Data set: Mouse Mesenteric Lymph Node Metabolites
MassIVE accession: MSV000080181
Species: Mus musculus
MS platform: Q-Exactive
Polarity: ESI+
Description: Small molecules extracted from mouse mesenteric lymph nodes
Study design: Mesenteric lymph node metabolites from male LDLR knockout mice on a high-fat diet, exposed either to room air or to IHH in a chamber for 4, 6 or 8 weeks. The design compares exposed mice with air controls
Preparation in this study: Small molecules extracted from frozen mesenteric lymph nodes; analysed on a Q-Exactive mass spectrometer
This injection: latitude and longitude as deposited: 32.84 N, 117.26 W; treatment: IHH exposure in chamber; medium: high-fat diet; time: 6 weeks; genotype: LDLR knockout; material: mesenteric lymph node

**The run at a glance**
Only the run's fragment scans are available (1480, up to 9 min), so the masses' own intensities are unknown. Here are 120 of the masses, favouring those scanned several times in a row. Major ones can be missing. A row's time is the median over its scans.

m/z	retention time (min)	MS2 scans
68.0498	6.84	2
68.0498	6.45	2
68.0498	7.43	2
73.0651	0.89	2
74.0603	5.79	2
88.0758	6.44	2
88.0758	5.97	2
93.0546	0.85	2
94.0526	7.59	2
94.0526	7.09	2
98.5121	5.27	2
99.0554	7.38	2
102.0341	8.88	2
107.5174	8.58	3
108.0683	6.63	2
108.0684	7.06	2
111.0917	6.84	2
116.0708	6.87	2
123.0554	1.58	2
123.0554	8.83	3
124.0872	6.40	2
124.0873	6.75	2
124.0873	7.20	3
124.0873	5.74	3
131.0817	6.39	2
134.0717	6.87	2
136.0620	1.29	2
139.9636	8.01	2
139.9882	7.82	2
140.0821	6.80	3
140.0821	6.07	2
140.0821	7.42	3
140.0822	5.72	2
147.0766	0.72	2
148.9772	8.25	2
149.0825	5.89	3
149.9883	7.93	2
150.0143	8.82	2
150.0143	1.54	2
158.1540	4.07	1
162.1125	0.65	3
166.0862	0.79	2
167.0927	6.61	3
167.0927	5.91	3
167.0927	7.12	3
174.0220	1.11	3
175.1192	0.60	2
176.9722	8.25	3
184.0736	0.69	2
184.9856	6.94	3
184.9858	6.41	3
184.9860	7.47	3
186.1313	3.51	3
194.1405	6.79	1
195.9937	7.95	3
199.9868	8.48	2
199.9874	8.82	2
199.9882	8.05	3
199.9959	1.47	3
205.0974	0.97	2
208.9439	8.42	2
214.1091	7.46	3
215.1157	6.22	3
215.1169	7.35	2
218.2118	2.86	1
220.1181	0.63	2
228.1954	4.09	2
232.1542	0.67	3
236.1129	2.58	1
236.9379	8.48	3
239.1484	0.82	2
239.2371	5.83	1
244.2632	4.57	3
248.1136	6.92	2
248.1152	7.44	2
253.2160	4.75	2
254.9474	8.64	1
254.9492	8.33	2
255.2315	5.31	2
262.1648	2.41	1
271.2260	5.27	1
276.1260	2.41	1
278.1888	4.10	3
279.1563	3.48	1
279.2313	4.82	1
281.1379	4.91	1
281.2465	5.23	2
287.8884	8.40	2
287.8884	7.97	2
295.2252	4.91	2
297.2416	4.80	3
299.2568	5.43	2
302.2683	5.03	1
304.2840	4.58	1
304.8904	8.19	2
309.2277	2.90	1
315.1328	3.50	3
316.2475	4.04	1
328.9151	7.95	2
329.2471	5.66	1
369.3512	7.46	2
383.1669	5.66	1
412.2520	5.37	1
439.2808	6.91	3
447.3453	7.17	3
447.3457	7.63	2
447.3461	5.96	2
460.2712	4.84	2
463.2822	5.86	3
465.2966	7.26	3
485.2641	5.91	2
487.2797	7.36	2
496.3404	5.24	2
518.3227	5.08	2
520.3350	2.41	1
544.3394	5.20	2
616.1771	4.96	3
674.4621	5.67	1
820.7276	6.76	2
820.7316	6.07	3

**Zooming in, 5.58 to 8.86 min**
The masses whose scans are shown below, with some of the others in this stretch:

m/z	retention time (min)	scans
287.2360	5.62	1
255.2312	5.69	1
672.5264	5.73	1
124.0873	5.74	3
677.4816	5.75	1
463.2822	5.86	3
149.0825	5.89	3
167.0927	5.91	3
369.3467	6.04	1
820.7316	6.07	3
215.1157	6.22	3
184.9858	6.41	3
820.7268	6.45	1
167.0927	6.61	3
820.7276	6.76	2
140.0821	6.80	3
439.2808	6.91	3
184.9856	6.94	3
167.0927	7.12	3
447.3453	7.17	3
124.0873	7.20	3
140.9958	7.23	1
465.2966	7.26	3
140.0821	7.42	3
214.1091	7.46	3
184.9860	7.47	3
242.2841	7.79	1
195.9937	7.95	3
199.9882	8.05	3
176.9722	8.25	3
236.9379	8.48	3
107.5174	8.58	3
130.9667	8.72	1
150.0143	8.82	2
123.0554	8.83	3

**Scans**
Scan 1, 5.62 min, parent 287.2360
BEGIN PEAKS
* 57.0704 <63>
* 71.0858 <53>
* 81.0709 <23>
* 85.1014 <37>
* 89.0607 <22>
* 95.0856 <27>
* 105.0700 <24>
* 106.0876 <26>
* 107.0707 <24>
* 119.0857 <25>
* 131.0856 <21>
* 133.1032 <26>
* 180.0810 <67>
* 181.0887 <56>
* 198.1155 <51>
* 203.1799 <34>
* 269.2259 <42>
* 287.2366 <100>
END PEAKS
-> C20H31O+; most likely C20H32O2 as [M+H-H2O]+. No structure assigned. This scan alone may not settle the call. Confidence 0.71.
Peak assignments:
  57.0704 = C4H9+
  71.0858 = C5H11+
  81.0709 = C6H9+
  85.1014 = C6H13+
  95.0856 = C7H11+
  105.0700 = C8H9+
  119.0857 = C9H11+
  131.0856 = C10H11+
  203.1799 = C15H23+
  269.2259 = C20H29+
  287.2366 = precursor

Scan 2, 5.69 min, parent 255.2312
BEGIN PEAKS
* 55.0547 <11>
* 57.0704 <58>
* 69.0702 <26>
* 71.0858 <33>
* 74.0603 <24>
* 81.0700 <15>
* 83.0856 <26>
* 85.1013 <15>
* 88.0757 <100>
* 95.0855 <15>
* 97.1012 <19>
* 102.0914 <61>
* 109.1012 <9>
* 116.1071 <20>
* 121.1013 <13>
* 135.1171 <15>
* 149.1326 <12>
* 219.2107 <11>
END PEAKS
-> Composition C16H31O2+; not identified further. This scan alone may not settle the call. Confidence 0.93.
Peak assignments:
  55.0547 = C4H7+
  57.0704 = C4H9+
  69.0702 = C5H9+
  71.0858 = C5H11+
  81.0700 = C6H9+
  83.0856 = C6H11+
  85.1013 = C6H13+
  95.0855 = C7H11+
  97.1012 = C7H13+
  109.1012 = C8H13+
  121.1013 = C9H13+
  135.1171 = C10H15+
  219.2107 = C16H27+

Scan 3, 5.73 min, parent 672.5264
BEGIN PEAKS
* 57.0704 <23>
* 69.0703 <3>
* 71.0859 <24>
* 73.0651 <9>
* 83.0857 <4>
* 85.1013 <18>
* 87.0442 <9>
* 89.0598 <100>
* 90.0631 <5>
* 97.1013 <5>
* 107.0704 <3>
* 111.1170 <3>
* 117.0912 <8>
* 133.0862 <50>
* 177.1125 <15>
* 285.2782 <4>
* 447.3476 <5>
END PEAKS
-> [M+NH4]+ of C34H70O11; a weak lead is CCCCCCCCCCCCCCOCCOCCOCCOCCOCCOCCOCCOCCOCCOCCO or something close to it. Confidence 0.59. Class: Organooxygen compounds.
Peak assignments:
  57.0704 = C4H9+
  71.0859 = C5H11+
  73.0651 = C4H9O+
  83.0857 = C6H11+
  85.1013 = C6H13+
  87.0442 = C4H7O2+
  89.0598 = C4H9O2+
  97.1013 = C7H13+
  117.0912 = C6H13O2+
  133.0862 = C6H13O3+
  177.1125 = C8H17O4+
  285.2782 = C18H37O2+

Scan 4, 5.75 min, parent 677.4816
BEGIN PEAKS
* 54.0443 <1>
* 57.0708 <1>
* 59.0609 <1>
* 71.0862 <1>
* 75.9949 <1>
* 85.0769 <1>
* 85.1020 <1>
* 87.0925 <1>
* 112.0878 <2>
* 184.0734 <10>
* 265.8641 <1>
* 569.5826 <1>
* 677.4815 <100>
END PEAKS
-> Appears at about the same time as scan 3, and the two masses fit one molecule, C34H70O11, as [M+NH4]+ there and [M+Na]+ here. Without that clue: By mass alone: 87.0925 C4H11N2+, 85.1020 C6H13+, 85.0769 C4H9N2+, 71.0862 C5H11+, 59.0609 C2H7N2+, 57.0708 C4H9+.

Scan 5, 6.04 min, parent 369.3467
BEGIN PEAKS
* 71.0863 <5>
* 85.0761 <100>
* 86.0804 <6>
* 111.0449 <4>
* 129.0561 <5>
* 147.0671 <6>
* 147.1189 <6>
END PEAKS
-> Ion formula probably C22H45N2O2+. Confidence 0.62.
Peak assignments:
  71.0863 = C5H11+
  85.0761 = C4H9N2+
Possible structures for C22H44N2O2 [M+H]+ (probability):
  CCCCCCCCCCCCCCCCCC(=O)NCCCC(N)=O (in silico) (0.17)
  not listed (0.83)

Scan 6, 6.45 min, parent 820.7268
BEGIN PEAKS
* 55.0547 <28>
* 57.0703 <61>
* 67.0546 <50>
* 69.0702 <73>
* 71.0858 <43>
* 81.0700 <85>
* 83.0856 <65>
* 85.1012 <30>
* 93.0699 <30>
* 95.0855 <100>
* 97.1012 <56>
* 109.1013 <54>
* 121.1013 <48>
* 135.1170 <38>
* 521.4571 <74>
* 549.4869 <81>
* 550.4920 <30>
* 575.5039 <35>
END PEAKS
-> By mass alone: 135.1170 C10H15+, 121.1013 C9H13+, 109.1013 C8H13+, 97.1012 C7H13+, 95.0855 C7H11+, 93.0699 C7H9+, 85.1012 C6H13+, 83.0856 C6H11+, 81.0700 C6H9+, 71.0858 C5H11+, 69.0702 C5H9+, 67.0546 C5H7+, 57.0703 C4H9+, 55.0547 C4H7+.

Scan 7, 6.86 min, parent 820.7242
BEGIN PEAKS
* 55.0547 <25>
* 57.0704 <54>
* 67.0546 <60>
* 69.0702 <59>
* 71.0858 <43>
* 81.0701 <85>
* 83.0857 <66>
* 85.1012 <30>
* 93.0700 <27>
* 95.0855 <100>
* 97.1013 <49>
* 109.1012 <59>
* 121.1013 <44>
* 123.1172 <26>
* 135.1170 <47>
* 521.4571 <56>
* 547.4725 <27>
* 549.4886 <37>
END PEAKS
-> By mass alone: 135.1170 C10H15+, 123.1172 C9H15+, 121.1013 C9H13+, 109.1012 C8H13+, 97.1013 C7H13+, 95.0855 C7H11+, 93.0700 C7H9+, 85.1012 C6H13+, 83.0857 C6H11+, 81.0701 C6H9+, 71.0858 C5H11+, 69.0702 C5H9+, 67.0546 C5H7+, 57.0704 C4H9+, 55.0547 C4H7+.

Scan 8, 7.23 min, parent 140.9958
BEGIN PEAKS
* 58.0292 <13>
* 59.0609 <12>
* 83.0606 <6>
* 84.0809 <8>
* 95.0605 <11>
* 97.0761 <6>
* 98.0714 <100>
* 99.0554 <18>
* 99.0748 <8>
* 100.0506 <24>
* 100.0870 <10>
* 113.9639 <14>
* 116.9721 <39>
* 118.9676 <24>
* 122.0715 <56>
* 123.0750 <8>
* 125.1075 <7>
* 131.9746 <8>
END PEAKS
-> Unknown.

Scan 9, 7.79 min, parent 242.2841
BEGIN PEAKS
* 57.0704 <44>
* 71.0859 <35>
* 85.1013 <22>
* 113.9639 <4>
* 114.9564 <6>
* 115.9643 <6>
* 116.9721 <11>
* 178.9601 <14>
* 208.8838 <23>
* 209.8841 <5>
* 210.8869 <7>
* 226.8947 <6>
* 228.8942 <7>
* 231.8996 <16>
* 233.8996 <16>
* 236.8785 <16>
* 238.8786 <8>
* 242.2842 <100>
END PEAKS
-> Composition C16H36N+; not identified further.

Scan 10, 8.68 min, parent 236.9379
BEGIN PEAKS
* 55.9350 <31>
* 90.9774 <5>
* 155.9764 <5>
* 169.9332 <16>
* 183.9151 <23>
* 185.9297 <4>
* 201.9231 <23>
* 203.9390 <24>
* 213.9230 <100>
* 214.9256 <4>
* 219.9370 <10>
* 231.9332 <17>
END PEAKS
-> Likely inorganic or metal-containing ion. Confidence 0.80.

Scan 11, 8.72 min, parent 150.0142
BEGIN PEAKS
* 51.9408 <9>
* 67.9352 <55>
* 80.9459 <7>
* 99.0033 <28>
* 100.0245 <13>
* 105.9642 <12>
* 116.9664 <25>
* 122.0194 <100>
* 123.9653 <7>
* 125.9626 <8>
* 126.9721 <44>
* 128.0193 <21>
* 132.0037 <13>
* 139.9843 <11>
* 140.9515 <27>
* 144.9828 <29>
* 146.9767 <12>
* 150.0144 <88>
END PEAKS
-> Likely inorganic or metal-containing ion. Confidence 0.80.

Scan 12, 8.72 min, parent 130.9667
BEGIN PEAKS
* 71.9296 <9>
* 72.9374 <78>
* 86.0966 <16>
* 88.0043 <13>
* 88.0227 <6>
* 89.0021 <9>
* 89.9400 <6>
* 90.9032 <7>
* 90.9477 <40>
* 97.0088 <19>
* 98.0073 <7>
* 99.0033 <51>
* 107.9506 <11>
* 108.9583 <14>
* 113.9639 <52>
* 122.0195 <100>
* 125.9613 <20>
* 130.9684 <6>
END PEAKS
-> Reads as iron adduct ion (FeC2H5NO2+). Confidence 0.97.

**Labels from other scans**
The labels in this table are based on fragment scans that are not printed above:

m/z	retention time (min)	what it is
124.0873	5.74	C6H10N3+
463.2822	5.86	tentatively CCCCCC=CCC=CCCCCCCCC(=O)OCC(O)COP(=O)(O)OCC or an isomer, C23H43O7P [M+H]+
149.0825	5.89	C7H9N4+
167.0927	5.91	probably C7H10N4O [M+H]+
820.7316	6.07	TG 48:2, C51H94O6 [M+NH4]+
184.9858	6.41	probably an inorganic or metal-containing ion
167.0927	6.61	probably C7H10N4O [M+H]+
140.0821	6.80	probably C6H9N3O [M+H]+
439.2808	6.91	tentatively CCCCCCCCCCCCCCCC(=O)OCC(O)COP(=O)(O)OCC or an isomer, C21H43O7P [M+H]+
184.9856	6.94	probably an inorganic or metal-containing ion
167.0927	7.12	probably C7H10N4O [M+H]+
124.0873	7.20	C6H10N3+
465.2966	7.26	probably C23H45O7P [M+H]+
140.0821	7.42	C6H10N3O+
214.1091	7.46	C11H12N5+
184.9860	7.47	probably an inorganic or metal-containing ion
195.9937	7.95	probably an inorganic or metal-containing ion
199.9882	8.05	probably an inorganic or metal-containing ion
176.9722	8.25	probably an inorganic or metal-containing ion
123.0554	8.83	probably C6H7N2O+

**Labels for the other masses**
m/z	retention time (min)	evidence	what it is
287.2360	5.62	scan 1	probably C20H32O2 [M+H-H2O]+
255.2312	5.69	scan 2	probably C16H31O2+
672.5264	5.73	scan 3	tentatively CCCCCCCCCCCCCCOCCOCCOCCOCCOCCOCCOCCOCCOCCOCCO or an isomer, C34H70O11 [M+NH4]+, usually a lab contaminant
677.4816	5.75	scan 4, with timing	probably [M+Na]+ of the molecule that gives 672.5264 (C34H70O11), usually a lab contaminant
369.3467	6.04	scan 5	tentatively C22H45N2O2+
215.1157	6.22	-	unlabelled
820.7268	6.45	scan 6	unlabelled
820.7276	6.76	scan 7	unlabelled
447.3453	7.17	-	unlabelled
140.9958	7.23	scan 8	unlabelled
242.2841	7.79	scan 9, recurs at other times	probably C16H36N+ (perhaps background, or a peak's tail)
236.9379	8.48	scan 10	probably an inorganic or metal-containing ion
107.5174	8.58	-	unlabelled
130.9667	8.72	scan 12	probably an iron adduct ion
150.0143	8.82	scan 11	probably an inorganic or metal-containing ion

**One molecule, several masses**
- At 5.73 min, 2 masses probably come from one molecule, tentatively CCCCCCCCCCCCCCOCCOCCOCCOCCOCCOCCOCCOCCOCCOCCO or an isomer (C34H70O11), usually a lab contaminant: 672.5264 [M+NH4]+ and 677.4816 [M+Na]+.